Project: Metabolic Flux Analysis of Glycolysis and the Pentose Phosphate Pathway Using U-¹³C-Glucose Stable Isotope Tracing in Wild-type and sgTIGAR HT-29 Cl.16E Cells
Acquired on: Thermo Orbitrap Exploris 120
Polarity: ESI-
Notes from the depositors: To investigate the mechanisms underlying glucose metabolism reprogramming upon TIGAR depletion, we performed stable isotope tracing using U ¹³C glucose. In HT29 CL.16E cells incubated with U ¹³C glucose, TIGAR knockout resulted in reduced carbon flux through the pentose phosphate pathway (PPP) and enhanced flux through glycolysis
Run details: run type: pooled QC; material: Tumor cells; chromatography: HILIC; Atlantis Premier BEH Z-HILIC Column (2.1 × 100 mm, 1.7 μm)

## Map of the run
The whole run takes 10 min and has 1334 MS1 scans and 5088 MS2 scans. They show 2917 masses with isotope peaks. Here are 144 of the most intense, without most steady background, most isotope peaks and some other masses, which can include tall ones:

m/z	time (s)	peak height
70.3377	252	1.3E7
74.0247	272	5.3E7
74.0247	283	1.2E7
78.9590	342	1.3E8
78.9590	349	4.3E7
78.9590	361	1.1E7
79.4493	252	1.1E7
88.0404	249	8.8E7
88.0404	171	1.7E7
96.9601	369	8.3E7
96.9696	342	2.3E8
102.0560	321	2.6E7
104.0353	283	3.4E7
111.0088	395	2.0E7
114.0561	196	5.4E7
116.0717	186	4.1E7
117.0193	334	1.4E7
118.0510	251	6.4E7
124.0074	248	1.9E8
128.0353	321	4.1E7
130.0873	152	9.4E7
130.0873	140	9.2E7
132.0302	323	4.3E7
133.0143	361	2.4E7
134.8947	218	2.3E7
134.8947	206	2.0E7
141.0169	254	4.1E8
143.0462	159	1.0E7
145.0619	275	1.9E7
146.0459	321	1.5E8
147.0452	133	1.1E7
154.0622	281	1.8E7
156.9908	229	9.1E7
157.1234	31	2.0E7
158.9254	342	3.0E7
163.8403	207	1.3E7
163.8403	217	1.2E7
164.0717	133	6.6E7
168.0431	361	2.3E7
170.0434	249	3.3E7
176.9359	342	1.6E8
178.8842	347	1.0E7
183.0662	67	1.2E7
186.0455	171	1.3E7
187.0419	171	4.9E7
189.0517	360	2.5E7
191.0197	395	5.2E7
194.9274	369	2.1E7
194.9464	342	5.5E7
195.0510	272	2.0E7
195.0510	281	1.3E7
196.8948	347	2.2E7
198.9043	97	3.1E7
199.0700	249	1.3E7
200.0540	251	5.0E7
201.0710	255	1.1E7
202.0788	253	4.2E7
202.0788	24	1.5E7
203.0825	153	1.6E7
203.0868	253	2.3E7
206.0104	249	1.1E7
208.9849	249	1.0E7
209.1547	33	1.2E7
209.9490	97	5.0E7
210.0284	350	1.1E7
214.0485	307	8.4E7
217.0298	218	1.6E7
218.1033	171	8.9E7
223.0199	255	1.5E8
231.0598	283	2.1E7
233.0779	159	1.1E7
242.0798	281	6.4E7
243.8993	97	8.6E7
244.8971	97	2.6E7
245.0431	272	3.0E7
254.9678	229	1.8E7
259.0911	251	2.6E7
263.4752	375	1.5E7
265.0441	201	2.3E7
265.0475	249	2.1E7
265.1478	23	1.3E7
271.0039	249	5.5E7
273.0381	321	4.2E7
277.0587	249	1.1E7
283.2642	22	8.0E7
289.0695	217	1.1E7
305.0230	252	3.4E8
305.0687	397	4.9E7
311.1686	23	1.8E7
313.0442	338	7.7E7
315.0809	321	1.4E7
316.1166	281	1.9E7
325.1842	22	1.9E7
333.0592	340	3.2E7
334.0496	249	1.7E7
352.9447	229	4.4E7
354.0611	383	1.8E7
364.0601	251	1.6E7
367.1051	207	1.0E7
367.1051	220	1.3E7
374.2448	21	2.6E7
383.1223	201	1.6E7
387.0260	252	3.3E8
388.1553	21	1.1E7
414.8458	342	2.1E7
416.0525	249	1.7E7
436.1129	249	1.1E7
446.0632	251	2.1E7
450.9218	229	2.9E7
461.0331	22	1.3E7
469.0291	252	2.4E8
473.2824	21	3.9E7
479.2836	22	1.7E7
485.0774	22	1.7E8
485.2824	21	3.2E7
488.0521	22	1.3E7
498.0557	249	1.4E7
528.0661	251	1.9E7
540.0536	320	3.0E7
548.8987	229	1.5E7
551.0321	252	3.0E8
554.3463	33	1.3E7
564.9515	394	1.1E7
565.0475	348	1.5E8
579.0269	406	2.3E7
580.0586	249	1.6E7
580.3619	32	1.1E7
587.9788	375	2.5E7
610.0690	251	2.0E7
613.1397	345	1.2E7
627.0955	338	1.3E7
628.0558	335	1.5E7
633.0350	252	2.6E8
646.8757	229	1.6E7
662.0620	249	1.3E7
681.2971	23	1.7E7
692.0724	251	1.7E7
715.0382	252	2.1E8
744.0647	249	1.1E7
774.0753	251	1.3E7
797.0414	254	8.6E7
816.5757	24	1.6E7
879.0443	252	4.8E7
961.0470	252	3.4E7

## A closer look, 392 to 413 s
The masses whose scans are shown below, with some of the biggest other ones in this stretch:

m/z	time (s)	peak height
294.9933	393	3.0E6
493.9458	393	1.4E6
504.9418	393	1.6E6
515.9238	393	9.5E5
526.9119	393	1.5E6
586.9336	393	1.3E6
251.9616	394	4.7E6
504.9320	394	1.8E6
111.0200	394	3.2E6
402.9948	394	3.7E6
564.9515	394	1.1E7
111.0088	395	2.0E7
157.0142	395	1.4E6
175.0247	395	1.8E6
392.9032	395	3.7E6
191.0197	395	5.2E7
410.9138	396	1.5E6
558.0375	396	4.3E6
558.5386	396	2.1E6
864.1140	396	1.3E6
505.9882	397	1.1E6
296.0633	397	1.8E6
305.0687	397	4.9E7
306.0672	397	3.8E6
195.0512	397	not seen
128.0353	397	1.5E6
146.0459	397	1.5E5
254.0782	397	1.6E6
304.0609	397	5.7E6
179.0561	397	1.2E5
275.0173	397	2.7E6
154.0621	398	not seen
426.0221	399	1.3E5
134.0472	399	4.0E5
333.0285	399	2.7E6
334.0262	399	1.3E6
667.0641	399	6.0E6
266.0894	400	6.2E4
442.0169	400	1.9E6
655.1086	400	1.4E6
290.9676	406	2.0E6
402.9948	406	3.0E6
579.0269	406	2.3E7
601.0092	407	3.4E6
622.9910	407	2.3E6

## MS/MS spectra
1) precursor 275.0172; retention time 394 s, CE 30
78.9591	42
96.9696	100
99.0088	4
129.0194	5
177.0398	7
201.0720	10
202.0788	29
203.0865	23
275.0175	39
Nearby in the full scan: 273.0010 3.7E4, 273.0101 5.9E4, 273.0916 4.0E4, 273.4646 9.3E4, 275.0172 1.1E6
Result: Tentative: 6-phosphogluconic acid (C6H13O10P, [M-H]-), O=C(O)C(O)C(O)C(O)C(O)COP(=O)(O)O, or a close isomer.
Peak assignments:
- m/z 78.9591 O3P-
- m/z 96.9696 H2O4P-
- m/z 99.0088 C4H3O3-
- m/z 129.0194 C5H5O4-
- m/z 177.0398 C6H9O6- loss of H3PO4
- m/z 275.0175 precursor

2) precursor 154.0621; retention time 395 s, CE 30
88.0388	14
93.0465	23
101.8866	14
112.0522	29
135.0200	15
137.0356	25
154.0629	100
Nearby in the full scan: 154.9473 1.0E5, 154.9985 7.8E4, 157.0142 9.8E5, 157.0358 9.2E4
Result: Composition C6H8N3O2-; not identified further. (p = 1.00).
Peak assignments:
- m/z 93.0465 C5H5N2- loss of CH3NO2
- m/z 112.0522 C4H6N3O- loss of C2H2O
- m/z 137.0356 C6H5N2O2- loss of NH3
- m/z 154.0629 precursor

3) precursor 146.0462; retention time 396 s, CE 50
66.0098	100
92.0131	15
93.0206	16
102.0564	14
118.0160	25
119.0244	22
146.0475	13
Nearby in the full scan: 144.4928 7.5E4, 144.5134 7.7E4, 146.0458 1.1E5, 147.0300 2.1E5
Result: Composition C5H8NO4-; not identified further.

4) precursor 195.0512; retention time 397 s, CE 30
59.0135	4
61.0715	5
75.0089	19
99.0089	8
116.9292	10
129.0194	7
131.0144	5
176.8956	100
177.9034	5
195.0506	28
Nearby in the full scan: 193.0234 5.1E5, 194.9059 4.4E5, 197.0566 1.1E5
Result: Tentative composition C6H11O7-.

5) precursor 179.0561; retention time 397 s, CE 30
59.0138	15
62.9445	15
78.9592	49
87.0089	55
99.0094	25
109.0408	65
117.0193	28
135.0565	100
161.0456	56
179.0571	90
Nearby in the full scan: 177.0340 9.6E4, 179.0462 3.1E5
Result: Composition C6H11O6-; not identified further.

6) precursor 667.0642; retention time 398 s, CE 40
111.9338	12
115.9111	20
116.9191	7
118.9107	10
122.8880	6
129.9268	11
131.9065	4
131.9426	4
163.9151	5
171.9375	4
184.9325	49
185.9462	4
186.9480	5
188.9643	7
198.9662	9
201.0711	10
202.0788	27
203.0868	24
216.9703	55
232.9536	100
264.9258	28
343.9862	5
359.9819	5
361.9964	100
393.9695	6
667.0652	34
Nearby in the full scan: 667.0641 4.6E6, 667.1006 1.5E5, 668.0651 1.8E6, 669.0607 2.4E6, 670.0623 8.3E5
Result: Likely inorganic or metal-containing ion. (p = 0.80)

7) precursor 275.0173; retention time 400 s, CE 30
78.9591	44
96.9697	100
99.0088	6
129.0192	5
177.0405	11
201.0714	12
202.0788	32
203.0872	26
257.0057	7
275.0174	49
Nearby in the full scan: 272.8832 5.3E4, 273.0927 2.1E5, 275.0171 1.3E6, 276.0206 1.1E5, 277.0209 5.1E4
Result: Tentatively 6-phosphogluconic acid, O=C(O)C(O)C(O)C(O)C(O)COP(=O)(O)O (C6H13O10P, [M-H]-). (p = 0.66). Class: Organooxygen compounds.
Ranked candidates for C6H13O10P [M-H]-:
- 6-phosphogluconic acid, O=C(O)C(O)C(O)C(O)C(O)COP(=O)(O)O, p=0.66
- O=CC(O)C(O)C(O)C(O)C(O)OP(=O)(O)O, p=0.03
- not listed, p=0.31
Peak assignments:
- m/z 78.9591 O3P-
- m/z 96.9697 H2O4P-
- m/z 99.0088 C4H3O3-
- m/z 129.0192 C5H5O4-
- m/z 177.0405 C6H9O6- loss of H3PO4
- m/z 275.0174 precursor

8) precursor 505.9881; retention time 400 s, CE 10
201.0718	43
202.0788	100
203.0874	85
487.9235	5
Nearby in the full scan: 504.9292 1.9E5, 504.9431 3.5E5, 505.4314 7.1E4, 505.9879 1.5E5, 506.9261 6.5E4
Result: Probably not a sample metabolite as such: copper adduct ion, CuC13H18N3O12Cl-. (p = 0.57)

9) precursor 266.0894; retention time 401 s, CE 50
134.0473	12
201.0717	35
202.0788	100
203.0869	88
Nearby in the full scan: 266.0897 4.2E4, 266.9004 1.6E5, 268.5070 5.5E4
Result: Tentative composition C10H12N5O4-. Some main peaks are unassigned, so the spectrum may be mixed.

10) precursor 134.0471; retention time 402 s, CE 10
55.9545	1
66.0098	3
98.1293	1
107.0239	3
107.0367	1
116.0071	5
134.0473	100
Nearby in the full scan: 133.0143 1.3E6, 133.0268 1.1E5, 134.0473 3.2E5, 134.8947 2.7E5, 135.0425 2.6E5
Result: Composition C5H4N5-; not identified further. (p = 0.98).
Peak assignments:
- m/z 107.0367 C4H3N4- loss of HCN
- m/z 134.0473 precursor

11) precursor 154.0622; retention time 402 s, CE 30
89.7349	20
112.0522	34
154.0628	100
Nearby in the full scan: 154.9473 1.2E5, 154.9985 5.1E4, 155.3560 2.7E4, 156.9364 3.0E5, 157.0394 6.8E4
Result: Composition C6H8N3O2-; not identified further. A better scan would help confirm this. (p = 0.98).
Peak assignments:
- m/z 112.0522 C4H6N3O- loss of C2H2O
- m/z 154.0628 precursor

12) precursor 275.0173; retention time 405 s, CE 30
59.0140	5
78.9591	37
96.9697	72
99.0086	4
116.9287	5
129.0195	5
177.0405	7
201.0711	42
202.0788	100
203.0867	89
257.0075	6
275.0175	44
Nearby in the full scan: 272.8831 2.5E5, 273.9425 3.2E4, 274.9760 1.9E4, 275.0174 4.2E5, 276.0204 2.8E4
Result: Composition C6H12O10P-; not identified further. Some main peaks are unassigned, so the spectrum may be mixed.

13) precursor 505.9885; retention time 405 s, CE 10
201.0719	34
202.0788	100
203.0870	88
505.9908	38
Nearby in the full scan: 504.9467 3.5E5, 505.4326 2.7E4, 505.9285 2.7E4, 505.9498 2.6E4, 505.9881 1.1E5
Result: Probably not a sample metabolite as such: copper adduct ion, CuC13H18N3O12Cl-. (p = 0.57)

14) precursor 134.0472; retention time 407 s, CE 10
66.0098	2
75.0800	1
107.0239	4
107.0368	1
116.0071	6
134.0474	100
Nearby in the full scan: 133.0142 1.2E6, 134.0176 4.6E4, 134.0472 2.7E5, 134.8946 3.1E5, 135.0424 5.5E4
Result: Composition C5H4N5-; not identified further. (p = 0.98).
Peak assignments:
- m/z 107.0368 C4H3N4- loss of HCN
- m/z 134.0474 precursor

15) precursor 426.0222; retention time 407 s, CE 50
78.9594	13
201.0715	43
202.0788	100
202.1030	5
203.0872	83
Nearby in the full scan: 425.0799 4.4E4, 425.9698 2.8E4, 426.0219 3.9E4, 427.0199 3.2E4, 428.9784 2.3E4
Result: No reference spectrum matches. Candidate ion formulas, none certain: C17H18BrClN3O3-, score 0.22.

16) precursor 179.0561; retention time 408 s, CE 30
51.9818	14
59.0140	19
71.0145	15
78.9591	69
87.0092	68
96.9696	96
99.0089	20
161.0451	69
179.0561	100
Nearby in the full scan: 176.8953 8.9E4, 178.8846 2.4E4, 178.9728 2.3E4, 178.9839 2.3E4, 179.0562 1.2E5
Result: Composition C6H11O6-; not identified further. (p = 1.00).
Peak assignments:
- m/z 59.0140 C2H3O2-
- m/z 71.0145 C3H3O2-
- m/z 87.0092 C3H3O3- loss of C3H8O3
- m/z 99.0089 C4H3O3-
- m/z 161.0451 C6H9O5- loss of H2O
- m/z 179.0561 precursor

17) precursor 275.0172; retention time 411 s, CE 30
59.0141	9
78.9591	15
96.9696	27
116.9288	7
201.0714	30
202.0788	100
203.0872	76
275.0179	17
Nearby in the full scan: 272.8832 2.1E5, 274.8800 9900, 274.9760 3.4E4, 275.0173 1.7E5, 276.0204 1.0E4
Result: Composition C6H12O10P-; not identified further. Some main peaks are unassigned, so the spectrum may be mixed.

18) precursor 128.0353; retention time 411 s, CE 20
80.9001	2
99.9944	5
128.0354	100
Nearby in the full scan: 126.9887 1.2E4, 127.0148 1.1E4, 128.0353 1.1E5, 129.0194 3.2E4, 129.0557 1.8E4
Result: Composition C5H6NO3-; not identified further. A better scan would help confirm this.

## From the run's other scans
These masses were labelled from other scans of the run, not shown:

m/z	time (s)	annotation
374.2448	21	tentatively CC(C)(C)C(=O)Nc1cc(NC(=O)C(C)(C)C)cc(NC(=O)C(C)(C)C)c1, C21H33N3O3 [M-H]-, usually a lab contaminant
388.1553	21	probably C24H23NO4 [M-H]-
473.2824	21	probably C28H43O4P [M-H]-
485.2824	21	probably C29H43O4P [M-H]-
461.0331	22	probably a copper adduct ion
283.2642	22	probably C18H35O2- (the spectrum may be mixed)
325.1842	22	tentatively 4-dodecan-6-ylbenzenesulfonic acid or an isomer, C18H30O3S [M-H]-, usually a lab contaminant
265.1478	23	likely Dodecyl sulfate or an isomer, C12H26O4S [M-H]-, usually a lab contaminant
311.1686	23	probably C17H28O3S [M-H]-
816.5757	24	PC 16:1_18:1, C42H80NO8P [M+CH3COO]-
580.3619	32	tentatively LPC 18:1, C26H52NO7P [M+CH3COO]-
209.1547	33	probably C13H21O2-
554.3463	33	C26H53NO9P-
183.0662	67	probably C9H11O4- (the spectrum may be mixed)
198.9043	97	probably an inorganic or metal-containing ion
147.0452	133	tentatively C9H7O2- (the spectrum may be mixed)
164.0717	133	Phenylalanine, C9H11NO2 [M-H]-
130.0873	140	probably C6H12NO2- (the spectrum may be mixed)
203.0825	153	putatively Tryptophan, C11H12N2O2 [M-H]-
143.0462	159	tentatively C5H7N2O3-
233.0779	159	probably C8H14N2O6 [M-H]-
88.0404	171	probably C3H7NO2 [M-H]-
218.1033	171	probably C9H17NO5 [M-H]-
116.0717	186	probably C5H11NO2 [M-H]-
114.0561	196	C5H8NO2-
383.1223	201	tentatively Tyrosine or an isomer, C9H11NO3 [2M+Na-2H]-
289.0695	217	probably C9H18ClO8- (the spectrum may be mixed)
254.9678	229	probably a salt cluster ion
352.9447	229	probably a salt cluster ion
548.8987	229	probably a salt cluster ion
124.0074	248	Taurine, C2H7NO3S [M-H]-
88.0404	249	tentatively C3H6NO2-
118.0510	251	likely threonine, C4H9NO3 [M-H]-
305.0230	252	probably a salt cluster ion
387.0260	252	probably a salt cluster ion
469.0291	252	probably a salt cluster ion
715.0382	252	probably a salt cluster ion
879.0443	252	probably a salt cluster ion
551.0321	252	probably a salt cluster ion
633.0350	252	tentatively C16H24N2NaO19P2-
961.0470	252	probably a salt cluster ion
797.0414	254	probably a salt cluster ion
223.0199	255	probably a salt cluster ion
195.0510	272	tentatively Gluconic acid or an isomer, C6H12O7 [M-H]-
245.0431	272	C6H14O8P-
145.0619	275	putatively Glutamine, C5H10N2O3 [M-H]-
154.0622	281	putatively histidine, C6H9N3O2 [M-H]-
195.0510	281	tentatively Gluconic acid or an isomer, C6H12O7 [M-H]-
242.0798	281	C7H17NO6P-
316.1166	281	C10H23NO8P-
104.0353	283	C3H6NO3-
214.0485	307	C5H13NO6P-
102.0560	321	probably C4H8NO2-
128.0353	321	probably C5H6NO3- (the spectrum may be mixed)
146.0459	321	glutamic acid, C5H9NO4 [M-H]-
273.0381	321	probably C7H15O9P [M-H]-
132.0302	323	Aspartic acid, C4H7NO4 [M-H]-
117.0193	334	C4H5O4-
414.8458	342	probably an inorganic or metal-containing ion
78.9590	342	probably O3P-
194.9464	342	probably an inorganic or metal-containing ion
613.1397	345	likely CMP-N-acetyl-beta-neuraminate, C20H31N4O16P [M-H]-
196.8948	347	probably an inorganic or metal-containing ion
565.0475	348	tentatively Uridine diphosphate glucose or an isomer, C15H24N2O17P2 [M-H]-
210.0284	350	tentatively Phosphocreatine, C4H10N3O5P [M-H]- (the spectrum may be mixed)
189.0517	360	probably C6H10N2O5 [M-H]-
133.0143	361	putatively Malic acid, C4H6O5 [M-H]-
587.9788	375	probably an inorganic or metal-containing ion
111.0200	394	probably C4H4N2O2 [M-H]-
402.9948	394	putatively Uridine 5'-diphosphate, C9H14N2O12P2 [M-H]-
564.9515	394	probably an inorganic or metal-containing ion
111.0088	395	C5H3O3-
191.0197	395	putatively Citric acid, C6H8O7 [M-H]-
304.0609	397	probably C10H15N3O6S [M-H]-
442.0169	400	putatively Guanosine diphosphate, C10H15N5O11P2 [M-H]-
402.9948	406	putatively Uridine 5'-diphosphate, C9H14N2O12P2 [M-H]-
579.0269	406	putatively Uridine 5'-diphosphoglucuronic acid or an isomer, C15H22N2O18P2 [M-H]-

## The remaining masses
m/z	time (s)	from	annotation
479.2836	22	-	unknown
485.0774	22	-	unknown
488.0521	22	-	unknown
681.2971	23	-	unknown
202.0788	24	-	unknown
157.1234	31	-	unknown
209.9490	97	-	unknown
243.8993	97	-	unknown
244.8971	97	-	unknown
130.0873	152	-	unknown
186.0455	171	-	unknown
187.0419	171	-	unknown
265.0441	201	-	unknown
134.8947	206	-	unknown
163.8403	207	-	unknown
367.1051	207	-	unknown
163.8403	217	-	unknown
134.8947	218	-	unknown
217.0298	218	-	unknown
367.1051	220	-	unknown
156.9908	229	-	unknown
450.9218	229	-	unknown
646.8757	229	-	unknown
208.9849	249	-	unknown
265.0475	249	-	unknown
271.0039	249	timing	probably [2M+Na-2H]- of the molecule that gives 124.0074 (Taurine)
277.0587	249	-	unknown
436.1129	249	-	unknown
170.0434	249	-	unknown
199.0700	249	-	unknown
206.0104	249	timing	probably [M-H+CH3COONa]- of the molecule that gives 124.0074 (Taurine)
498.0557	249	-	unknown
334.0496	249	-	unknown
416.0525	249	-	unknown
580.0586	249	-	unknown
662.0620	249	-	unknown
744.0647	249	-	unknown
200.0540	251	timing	probably [M-H+CH3COONa]- of the molecule that gives 118.0510 (likely threonine)
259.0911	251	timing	probably [2M+Na-2H]- of the molecule that gives 118.0510 (likely threonine)
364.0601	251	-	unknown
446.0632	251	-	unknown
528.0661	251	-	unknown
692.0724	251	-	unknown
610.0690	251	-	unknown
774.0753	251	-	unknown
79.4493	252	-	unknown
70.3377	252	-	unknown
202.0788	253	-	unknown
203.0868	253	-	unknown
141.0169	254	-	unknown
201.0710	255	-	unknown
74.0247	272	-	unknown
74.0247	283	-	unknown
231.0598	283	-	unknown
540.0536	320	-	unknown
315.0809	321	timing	probably [2M+Na-2H]- of the molecule that gives 146.0459 (glutamic acid)
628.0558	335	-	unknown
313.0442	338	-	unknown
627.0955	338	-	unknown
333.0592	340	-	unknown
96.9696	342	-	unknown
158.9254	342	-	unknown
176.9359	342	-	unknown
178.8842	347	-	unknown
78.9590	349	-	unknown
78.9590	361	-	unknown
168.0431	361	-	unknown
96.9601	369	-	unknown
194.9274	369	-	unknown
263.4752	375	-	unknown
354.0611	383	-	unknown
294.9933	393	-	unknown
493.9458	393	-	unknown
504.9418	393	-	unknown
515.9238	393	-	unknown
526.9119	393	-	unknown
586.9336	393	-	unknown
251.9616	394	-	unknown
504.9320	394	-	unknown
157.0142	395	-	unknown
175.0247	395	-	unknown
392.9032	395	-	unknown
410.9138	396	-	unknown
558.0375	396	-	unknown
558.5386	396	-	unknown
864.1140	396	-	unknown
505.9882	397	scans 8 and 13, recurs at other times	probably a copper adduct ion (perhaps background, or a peak's tail)
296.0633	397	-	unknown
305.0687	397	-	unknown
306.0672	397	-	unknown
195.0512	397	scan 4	tentatively C6H11O7- (not in the survey scan, so doubtful)
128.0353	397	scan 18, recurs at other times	probably C5H6NO3- (perhaps background, or a peak's tail)
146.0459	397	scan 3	probably C5H8NO4-
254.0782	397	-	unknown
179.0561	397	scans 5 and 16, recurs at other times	probably C6H11O6- (perhaps background, or a peak's tail)
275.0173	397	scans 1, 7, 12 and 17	tentatively 6-phosphogluconic acid or an isomer, C6H13O10P [M-H]-
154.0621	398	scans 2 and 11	C6H8N3O2- (not in the survey scan, so doubtful)
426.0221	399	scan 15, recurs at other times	unknown (perhaps background, or a peak's tail)
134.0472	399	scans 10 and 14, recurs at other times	C5H4N5- (perhaps background, or a peak's tail)
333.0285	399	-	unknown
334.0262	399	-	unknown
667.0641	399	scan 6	probably an inorganic or metal-containing ion
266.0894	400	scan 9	tentatively C10H12N5O4- (the spectrum may be mixed)
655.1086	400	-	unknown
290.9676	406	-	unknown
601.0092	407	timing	probably [M+Na-2H]- of the molecule that gives 579.0269 (putatively Uridine 5'-diphosphoglucuronic acid or an isomer)
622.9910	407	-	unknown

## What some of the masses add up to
- At 248 s, 3 masses probably come from one molecule, Taurine (C2H7NO3S): 124.0074 [M-H]-, 206.0104 [M-H+CH3COONa]- and 271.0039 [2M+Na-2H]-.
- At 251 s, 3 masses probably come from one molecule, likely threonine (C4H9NO3): 118.0510 [M-H]-, 200.0540 [M-H+CH3COONa]- and 259.0911 [2M+Na-2H]-.
- At 321 s, 2 masses probably come from one molecule, glutamic acid (C5H9NO4): 146.0459 [M-H]- and 315.0809 [2M+Na-2H]-.
- At 406 s, 2 masses probably come from one molecule, putatively Uridine 5'-diphosphoglucuronic acid or an isomer (C15H22N2O18P2): 579.0269 [M-H]- and 601.0092 [M+Na-2H]-.